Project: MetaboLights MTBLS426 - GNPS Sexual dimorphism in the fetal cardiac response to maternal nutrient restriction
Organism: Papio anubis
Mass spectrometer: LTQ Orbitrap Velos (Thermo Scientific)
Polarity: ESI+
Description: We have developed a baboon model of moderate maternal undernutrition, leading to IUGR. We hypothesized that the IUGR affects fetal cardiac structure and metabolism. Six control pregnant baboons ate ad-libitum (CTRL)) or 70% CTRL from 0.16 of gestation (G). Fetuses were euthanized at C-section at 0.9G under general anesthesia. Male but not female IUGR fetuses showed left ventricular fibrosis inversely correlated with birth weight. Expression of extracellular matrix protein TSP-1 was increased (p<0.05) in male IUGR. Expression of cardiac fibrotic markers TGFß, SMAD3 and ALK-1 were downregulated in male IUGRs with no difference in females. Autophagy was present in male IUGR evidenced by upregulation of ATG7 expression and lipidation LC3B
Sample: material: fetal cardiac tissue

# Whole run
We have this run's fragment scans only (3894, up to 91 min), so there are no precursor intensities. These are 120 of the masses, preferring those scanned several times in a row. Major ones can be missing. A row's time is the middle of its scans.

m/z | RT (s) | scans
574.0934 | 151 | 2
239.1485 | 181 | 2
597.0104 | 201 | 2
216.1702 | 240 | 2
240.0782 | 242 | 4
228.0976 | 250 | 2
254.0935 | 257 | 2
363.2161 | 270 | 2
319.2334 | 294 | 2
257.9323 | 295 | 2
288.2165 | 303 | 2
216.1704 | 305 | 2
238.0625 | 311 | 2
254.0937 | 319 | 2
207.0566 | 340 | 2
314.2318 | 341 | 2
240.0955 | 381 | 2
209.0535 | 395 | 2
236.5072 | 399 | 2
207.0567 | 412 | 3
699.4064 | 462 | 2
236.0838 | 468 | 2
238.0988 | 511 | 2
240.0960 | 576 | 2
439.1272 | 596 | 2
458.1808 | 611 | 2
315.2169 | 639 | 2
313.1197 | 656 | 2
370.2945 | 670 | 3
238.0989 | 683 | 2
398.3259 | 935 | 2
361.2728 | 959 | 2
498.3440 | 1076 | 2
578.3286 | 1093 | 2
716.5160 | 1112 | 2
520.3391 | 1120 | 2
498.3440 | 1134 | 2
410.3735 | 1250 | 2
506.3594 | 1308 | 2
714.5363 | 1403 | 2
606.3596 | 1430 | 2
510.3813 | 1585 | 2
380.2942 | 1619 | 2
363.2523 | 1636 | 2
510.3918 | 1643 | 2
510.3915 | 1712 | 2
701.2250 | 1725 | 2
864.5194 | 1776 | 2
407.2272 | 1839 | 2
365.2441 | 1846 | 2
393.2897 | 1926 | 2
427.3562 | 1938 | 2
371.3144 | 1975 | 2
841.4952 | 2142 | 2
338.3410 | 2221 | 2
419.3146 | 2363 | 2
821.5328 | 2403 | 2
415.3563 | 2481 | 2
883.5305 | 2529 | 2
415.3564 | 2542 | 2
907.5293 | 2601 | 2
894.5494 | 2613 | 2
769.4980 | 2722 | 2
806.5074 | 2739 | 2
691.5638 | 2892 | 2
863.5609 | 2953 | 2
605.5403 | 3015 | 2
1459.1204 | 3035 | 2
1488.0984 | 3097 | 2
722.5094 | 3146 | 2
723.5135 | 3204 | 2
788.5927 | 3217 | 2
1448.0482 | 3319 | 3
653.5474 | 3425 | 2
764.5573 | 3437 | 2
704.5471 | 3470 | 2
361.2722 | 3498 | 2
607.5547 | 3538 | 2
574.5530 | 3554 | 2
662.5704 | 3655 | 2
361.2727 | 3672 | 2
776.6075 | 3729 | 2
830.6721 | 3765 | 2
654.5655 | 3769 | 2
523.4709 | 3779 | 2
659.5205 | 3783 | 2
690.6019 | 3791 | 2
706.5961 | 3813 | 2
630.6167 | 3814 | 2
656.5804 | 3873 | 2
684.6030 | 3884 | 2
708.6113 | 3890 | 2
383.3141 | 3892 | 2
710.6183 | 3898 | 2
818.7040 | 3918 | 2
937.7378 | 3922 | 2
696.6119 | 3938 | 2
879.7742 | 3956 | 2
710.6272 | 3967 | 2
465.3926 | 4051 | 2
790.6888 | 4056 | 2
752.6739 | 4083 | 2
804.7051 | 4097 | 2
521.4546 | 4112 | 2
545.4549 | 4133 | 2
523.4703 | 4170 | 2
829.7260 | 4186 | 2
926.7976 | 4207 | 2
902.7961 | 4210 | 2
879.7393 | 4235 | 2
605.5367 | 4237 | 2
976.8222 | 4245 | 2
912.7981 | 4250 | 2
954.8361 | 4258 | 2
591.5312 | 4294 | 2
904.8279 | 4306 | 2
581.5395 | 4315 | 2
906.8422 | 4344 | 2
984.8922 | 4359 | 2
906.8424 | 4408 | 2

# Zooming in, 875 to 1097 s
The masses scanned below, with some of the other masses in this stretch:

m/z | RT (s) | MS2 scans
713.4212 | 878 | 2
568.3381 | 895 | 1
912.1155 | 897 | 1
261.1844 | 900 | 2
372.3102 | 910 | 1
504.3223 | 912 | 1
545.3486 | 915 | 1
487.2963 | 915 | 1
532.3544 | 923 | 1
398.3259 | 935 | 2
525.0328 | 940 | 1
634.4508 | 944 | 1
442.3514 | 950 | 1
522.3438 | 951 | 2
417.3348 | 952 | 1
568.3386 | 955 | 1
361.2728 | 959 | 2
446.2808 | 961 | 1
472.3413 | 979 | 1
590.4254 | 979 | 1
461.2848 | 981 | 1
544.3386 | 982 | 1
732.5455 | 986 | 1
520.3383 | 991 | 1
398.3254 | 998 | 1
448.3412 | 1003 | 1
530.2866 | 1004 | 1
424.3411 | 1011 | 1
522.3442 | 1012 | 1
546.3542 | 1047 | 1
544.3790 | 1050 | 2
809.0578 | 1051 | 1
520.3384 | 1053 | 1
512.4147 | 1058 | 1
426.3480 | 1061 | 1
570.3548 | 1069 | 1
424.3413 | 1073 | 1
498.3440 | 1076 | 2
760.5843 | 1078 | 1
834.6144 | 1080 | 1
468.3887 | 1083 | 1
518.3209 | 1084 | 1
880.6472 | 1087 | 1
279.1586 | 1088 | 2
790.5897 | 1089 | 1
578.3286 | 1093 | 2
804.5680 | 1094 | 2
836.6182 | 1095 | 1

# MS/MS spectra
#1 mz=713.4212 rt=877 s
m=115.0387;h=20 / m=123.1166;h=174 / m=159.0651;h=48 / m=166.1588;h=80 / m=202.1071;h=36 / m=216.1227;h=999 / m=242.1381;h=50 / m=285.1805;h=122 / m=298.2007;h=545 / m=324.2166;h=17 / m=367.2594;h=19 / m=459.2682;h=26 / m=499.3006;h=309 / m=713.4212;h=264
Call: Tentative composition C36H61N2O12+.

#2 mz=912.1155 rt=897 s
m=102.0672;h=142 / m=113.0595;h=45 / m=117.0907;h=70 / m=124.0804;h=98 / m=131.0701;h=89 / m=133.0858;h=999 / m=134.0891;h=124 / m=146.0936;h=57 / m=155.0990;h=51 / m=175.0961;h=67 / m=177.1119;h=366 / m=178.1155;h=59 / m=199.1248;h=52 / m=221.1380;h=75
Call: Fragments with one fitting formula: 133.0858 C6H13O3+, 131.0701 C6H11O3+. Often a marker: 133.0858 (polyethylene glycol unit); isomers are possible. No formula scored well. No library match.

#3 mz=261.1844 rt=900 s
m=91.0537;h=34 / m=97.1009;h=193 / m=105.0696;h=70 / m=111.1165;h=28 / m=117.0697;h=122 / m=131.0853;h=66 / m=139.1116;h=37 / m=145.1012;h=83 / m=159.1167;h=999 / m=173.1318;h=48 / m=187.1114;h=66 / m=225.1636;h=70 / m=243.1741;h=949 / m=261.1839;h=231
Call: Ion formula C17H25O2+; adduct and structure open.

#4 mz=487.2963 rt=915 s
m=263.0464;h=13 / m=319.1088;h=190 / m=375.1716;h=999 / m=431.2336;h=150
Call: Ion C29H44O4P+, likely [M+H]+ of C29H43O4P; structure open.
Ranked candidates for C29H43O4P [M+H]+:
CC(C)(C)c1cc2c(c(C(C)(C)C)c1)OP(=O)(O)Oc1c(cc(C(C)(C)C)cc1C(C)(C)C)C2 (0.33)
CC(C)(C)c1ccc2c(C(C)(C)C)c1Cc1c(C(C)(C)C)ccc(c1C(C)(C)C)OP(=O)(O)O2 (0.04)
COP1(=O)Oc2c(cc(C(C)(C)C)cc2C(C)(C)C)-c2cc(C(C)(C)C)cc(C(C)(C)C)c2O1 (0.04)
CC(C)(C)c1cc2c(c(C(C)(C)C)c1)Cc1c(cc(C(C)(C)C)cc1C(C)(C)C)OP(=O)(O)O2 (0.04)
not listed (0.55)

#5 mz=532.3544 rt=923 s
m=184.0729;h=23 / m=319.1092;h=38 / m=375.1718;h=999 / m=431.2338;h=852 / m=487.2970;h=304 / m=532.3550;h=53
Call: Losses from the precursor: C2H7N to 487.2970. Ranked ion formulas (unconfirmed): C31H51NO4P+ 0.17. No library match.

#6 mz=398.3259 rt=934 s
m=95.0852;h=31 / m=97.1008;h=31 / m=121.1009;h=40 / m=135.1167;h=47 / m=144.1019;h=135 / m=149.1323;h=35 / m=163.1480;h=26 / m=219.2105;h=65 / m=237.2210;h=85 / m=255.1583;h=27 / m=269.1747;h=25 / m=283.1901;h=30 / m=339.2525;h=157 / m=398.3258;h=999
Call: Ion formula C23H44NO4+; adduct and structure open.

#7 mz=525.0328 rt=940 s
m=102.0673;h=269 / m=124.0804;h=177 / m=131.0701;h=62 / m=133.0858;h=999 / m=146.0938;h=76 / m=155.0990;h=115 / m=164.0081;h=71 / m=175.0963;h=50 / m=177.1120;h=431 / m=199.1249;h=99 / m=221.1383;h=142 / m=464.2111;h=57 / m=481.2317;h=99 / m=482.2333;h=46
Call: Fragments with one fitting formula: 133.0858 C6H13O3+, 131.0701 C6H11O3+. Often a marker: 133.0858 (polyethylene glycol unit); isomers are possible. No formula scored well. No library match.

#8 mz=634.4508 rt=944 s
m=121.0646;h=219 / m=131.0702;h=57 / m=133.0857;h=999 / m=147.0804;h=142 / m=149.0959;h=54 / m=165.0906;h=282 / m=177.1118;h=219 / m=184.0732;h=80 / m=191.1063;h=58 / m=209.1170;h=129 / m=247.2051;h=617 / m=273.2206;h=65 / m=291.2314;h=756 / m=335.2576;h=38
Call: [M+NH4]+ of C33H60O10: Nonoxynol-9, CCCCCCCCCc1ccc(OCCOCCOCCOCCOCCOCCOCCOCCOCCO)cc1, or an isomer much like it.
Ranked candidates for C33H60O10 [M+NH4]+:
Nonoxynol-9, CCCCCCCCCc1ccc(OCCOCCOCCOCCOCCOCCOCCOCCOCCO)cc1 (0.46)
CCC(C)CCC(CC)c1ccc(OCCOCCOCCOCCOCCOCCOCCOCCOCCO)cc1 (0.07)
CCC(C)CC(C)(CC)c1ccc(OCCOCCOCCOCCOCCOCCOCCOCCOCCO)cc1 (0.06)
CCCCCCC(C)(C)c1ccc(OCCOCCOCCOCCOCCOCCOCCOCCOCCO)cc1 (0.05)
not listed (0.36)

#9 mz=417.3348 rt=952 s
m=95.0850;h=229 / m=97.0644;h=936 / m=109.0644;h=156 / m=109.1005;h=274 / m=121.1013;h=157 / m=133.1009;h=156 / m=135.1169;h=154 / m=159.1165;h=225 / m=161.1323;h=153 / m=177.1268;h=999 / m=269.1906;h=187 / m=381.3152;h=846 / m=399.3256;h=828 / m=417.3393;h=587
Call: Ion C27H45O3+, likely [M+H]+ of C27H44O3; structure open. Class: Steroids and steroid derivatives.
Ranked candidates for C27H44O3 [M+H]+:
7alpha,26-dihydroxycholest-4-en-3-one, CC(CO)CCCC(C)C1CCC2C3C(O)CC4=CC(=O)CCC4(C)C3CCC12C (0.25)
7alpha,25-dihydroxy-4-cholesten-3-one, CC(CCCC(C)(C)O)C1CCC2C3C(O)CC4=CC(=O)CCC4(C)C3CCC12C (0.05)
CC12CCC(=O)C=C1CC(CCCCCCCO)C1C2CCC2(C)C1CCC2(C)O (0.04)
7alpha,24-dihydroxycholest-4-en-3-one, CC(C)C(O)CCC(C)C1CCC2C3C(O)CC4=CC(=O)CCC4(C)C3CCC12C (0.03)
not listed (0.63)

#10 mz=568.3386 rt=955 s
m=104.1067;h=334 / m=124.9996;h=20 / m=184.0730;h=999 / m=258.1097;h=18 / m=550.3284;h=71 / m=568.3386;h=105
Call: Fragments are those of a lysophosphatidylcholine. Mass fits LPC 22:6, C30H50NO7P, as [M+H]+.

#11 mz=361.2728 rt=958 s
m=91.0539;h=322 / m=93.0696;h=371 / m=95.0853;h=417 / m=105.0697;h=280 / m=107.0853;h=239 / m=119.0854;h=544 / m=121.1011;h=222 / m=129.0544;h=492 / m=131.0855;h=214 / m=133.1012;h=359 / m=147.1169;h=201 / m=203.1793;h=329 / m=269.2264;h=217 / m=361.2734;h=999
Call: Assigned ions: 203.1793 C15H23+, 133.1012 C10H13+, 129.0544 C6H9O3+, 119.0854 C9H11+, 95.0853 C7H11+, 93.0696 C7H9+. Ion formula C23H37O3+; adduct and structure open.

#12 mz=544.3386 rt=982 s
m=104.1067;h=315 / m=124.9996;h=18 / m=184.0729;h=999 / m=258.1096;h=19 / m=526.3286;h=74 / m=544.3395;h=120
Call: Assigned ions: 526.3286 C28H49NO6P+, 184.0729 C5H15NO4P+, 104.1067 C5H14NO+. lysophosphatidylcholine; LPC 20:4; C28H50NO7P; [M+H]+. Double-bond position and branching are not determined.

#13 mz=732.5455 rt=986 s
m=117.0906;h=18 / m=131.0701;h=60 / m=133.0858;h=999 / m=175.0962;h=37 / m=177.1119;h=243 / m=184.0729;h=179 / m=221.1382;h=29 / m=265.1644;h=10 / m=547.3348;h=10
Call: Peaks explained: 177.1119 C8H17O4+, 133.0858 C6H13O3+. [M+NH4]+ of C36H74O13; a weak lead is CCCCCCCCCCCCOCCOCCOCCOCCOCCOCCOCCOCCOCCOCCOCCOCCO or something close to it.

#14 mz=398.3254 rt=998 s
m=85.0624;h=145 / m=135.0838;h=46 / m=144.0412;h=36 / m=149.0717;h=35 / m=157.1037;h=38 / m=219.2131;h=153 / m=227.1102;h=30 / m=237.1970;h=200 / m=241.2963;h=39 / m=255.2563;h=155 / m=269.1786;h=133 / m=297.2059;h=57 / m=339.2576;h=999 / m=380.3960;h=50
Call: Tentative composition C23H44NO4+. Some main peaks are unassigned, so the spectrum may be mixed.

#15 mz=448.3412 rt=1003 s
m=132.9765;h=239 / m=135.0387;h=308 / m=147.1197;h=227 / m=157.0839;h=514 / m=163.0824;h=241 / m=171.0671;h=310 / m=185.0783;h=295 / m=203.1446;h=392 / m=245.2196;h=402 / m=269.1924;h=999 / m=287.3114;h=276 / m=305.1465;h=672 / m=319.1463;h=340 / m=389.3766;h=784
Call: Tentative composition C27H46NO4+. Some main peaks are unassigned, so the spectrum may be mixed.

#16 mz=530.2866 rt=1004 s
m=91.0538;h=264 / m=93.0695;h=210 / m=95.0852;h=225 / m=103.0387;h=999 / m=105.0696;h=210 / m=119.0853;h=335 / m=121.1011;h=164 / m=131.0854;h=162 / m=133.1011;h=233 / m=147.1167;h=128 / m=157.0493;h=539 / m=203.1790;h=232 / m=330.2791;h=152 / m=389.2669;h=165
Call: Ion C26H45NO8P+, likely [M+H]+ of C26H44NO8P; structure open. Class: Glycerophospholipids.
Ranked candidates for C26H44NO8P [M+H]+:
CCCCCC=CCC=CCC=CCC=CCCCC(=O)OCC(COP(=O)(O)OCCN)OC=O (in silico) (0.07)
CCCCCC=CCC=CCC=CCC=CCCCC(=O)OC(COC=O)COP(=O)(O)OCCN (in silico) (0.06)
not listed (0.87)

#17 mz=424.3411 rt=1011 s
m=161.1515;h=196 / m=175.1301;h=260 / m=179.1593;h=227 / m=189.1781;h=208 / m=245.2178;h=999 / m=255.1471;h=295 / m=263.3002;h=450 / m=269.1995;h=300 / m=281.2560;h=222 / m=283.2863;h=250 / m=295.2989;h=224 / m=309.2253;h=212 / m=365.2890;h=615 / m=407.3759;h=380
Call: Losses from the precursor: C5H7NO3 to 295.2989. Tentative composition C25H46NO4+. Some main peaks are unassigned, so the spectrum may be mixed.

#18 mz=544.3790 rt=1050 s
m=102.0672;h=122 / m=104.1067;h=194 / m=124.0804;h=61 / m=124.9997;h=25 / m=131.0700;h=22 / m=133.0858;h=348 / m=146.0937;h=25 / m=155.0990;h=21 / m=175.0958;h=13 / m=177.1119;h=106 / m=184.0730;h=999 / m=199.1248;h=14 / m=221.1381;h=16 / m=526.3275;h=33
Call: Fragments with one fitting formula: 133.0858 C6H13O3+, 104.1067 C5H14NO+. Often a marker: 133.0858 (polyethylene glycol unit), 104.1067 (choline); isomers are possible. No formula scored well. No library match.

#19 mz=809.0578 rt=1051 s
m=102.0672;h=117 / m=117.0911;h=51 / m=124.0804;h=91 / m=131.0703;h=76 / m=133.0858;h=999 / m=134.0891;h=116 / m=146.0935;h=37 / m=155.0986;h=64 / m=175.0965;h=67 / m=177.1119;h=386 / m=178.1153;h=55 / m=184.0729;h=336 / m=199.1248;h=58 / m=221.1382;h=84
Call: Fragments with one fitting formula: 133.0858 C6H13O3+, 131.0703 C6H11O3+, 117.0911 C6H13O2+. Often a marker: 133.0858 (polyethylene glycol unit); isomers are possible. No formula scored well. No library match.

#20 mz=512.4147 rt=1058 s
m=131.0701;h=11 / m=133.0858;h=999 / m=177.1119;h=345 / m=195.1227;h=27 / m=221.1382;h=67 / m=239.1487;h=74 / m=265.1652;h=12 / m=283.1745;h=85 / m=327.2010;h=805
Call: Peaks explained: 327.2010 C14H31O8+, 283.1745 C12H27O7+, 239.1487 C10H23O6+, 221.1382 C10H21O5+, 177.1119 C8H17O4+, 133.0858 C6H13O3+. Ion C26H58NO8+, likely [M+NH4]+ of C26H54O8; structure open.
Ranked candidates for C26H54O8 [M+NH4]+:
Dodecylheptaglycol, CCCCCCCCCCCCOCCOCCOCCOCCOCCOCCOCCO (0.38)
CCCCCCCCCCC(C)OCCOCCOCCOCCOCCOCCOCCO (in silico) (0.04)
CCCCCCCC(CCCC)OCCOCCOCCOCCOCCOCCOCCO (0.04)
not listed (0.54)

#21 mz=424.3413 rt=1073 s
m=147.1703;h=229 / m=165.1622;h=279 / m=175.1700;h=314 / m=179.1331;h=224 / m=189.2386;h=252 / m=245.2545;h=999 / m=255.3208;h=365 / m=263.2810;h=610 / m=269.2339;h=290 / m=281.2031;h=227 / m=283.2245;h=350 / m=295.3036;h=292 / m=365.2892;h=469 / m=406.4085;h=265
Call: Tentative composition C25H46NO4+.

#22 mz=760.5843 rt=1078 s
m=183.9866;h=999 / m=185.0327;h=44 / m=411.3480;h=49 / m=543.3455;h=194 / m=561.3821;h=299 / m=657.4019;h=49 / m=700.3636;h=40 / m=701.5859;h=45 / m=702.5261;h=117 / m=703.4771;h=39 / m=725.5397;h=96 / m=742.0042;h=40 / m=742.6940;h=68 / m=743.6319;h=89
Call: Tentative composition C42H83NO8P+. This scan alone may not settle the call.

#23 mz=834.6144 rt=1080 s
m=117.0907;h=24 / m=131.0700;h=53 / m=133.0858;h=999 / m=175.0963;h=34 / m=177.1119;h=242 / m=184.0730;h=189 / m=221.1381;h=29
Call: Fragment formulas: 177.1119 C8H17O4+, 133.0858 C6H13O3+, 131.0700 C6H11O3+. Ion C41H88NO15+, likely [M+NH4]+ of C41H84O15; structure open.

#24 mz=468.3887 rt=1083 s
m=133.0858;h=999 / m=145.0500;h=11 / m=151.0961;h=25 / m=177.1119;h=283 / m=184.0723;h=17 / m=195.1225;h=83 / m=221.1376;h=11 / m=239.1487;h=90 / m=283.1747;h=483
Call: Ion C24H54NO7+, likely [M+NH4]+ of C24H50O7; structure open.

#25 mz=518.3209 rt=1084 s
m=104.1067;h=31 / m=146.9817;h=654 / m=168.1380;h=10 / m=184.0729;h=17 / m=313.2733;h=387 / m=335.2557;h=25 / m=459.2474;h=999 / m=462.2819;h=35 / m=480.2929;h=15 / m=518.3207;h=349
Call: Losses from the precursor: C3H9N to 459.2474. A weak lead: LPC 16:0, C24H50NO7P, [M+Na]+.

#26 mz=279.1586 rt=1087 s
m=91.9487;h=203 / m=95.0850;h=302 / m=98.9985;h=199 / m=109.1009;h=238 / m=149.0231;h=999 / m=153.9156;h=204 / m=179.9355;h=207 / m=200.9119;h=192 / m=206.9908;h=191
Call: Ion C16H23O4+, likely [M+H]+ of C16H22O4; structure open. Class: Benzene and substituted derivatives.
Ranked candidates for C16H22O4 [M+H]+:
Dibutyl phthalate, CCCCOC(=O)c1ccccc1C(=O)OCCCC (0.30)
Diisobutyl phthalate, CC(C)COC(=O)c1ccccc1C(=O)OCC(C)C (0.04)
Octyl hydrogen phthalate, CCCCCCCCOC(=O)c1ccccc1C(=O)O (0.03)
not listed (0.63)

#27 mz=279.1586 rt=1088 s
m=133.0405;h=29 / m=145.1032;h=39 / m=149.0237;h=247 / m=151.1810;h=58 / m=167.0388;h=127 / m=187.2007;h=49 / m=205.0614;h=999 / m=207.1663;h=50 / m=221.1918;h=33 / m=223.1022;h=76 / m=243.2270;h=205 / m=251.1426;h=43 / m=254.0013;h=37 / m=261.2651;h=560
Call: Ion formula C16H23O4+; adduct and structure open. This scan alone may not settle the call. Some main peaks are unassigned, so the spectrum may be mixed.

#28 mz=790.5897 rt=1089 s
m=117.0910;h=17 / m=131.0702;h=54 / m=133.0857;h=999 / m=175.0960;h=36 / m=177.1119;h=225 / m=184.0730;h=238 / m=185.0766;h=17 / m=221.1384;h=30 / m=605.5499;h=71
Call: Assigned ions: 177.1119 C8H17O4+, 133.0857 C6H13O3+, 131.0702 C6H11O3+. Ion C39H84NO14+, likely [M+NH4]+ of C39H80O14; structure open. Class: Organooxygen compounds.
Ranked candidates for C39H80O14 [M+NH4]+:
CCCCCCCCCCCCCOCCOCCOCCOCCOCCOCCOCCOCCOCCOCCOCCOCCOCCO (0.29)
CC(C)CCCCCCCCCCOCCOCCOCCOCCOCCOCCOCCOCCOCCOCCOCCOCCOCCO (0.11)
not listed (0.60)

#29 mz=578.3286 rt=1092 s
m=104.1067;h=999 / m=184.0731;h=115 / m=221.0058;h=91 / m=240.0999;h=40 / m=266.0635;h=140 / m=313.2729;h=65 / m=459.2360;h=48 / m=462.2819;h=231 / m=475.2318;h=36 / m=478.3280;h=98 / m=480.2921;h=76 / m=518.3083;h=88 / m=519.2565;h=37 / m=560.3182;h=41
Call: Fragments with one fitting formula: 104.1067 C5H14NO+. Often a marker: 104.1067 (choline); isomers are possible. Ranked ion formulas (unconfirmed): C29H49NNaO9+ 0.14. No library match.

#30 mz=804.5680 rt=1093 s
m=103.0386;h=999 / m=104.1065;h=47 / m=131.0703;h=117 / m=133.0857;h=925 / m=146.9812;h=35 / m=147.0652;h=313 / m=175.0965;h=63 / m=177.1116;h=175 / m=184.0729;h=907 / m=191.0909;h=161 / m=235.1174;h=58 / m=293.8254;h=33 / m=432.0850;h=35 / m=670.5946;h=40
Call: Fragments with one fitting formula: 133.0857 C6H13O3+, 131.0703 C6H11O3+, 103.0386 C4H7O3+. Often a marker: 133.0857 (polyethylene glycol unit); isomers are possible. No formula scored well. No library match.

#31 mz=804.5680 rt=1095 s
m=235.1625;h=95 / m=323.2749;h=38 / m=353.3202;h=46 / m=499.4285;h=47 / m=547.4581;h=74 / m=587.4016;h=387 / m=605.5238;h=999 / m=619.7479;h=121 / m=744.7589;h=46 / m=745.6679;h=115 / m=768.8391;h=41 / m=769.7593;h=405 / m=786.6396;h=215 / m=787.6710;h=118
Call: Ion formula C39H82NO15+; adduct and structure open. This scan alone may not settle the call.

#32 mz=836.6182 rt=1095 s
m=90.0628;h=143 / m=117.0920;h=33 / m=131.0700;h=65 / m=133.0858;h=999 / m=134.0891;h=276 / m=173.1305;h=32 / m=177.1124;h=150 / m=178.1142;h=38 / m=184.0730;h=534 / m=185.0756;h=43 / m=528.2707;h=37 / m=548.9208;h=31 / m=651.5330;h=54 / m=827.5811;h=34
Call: phosphatidylcholine; PC 40:5; C48H86NO8P; [M+H]+. Sum composition; the individual chains are not resolved.

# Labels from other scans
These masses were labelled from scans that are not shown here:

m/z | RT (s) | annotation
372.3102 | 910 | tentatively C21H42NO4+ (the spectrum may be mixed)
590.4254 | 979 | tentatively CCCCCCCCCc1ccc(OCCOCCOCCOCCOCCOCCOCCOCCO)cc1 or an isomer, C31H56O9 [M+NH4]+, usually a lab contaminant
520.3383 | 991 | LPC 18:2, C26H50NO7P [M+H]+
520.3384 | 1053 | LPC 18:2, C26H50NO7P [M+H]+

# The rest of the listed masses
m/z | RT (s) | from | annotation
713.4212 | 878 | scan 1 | tentatively C36H61N2O12+
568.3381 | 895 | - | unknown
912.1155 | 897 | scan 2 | unknown
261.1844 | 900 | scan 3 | C17H25O2+
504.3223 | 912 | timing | probably [M+NH4]+ of the molecule that gives 487.2963 (C29H43O4P)
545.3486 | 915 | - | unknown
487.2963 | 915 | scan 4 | probably C29H43O4P [M+H]+
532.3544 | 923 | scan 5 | unknown
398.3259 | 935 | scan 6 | C23H44NO4+
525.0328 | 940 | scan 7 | unknown
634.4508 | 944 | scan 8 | Nonoxynol-9 or an isomer, C33H60O10 [M+NH4]+, usually a lab contaminant
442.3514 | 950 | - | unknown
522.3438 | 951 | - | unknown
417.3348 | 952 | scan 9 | probably C27H44O3 [M+H]+
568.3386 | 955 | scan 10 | LPC 22:6, C30H50NO7P [M+H]+
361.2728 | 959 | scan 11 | C23H37O3+
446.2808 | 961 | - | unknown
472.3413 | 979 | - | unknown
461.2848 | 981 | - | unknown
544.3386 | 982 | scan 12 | LPC 20:4, C28H50NO7P [M+H]+
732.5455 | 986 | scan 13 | tentatively CCCCCCCCCCCCOCCOCCOCCOCCOCCOCCOCCOCCOCCOCCOCCOCCO or an isomer, C36H74O13 [M+NH4]+, usually a lab contaminant
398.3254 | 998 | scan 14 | tentatively C23H44NO4+ (the spectrum may be mixed)
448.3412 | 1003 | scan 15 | tentatively C27H46NO4+ (the spectrum may be mixed)
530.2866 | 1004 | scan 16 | probably C26H44NO8P [M+H]+
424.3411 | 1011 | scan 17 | tentatively C25H46NO4+ (the spectrum may be mixed)
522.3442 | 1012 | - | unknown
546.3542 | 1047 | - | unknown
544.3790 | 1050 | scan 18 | unknown
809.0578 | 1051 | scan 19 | unknown
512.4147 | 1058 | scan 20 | probably C26H54O8 [M+NH4]+
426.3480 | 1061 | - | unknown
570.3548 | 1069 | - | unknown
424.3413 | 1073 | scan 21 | tentatively C25H46NO4+
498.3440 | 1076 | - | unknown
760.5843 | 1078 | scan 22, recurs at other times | tentatively C42H83NO8P+ (perhaps background, or a peak's tail)
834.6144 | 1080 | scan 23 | probably C41H84O15 [M+NH4]+
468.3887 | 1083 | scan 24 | probably C24H50O7 [M+NH4]+
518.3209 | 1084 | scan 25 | tentatively LPC 16:0, C24H50NO7P [M+Na]+
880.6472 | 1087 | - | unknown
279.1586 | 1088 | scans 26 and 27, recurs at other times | probably C16H22O4 [M+H]+ (perhaps background, or a peak's tail)
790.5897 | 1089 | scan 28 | probably C39H80O14 [M+NH4]+
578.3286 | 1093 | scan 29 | unknown
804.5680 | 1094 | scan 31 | probably C39H82NO15+
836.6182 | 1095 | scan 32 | PC 40:5, C48H86NO8P [M+H]+

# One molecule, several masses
- At 915 s, 2 masses probably come from one molecule, C29H43O4P: 487.2963 [M+H]+ and 504.3223 [M+NH4]+.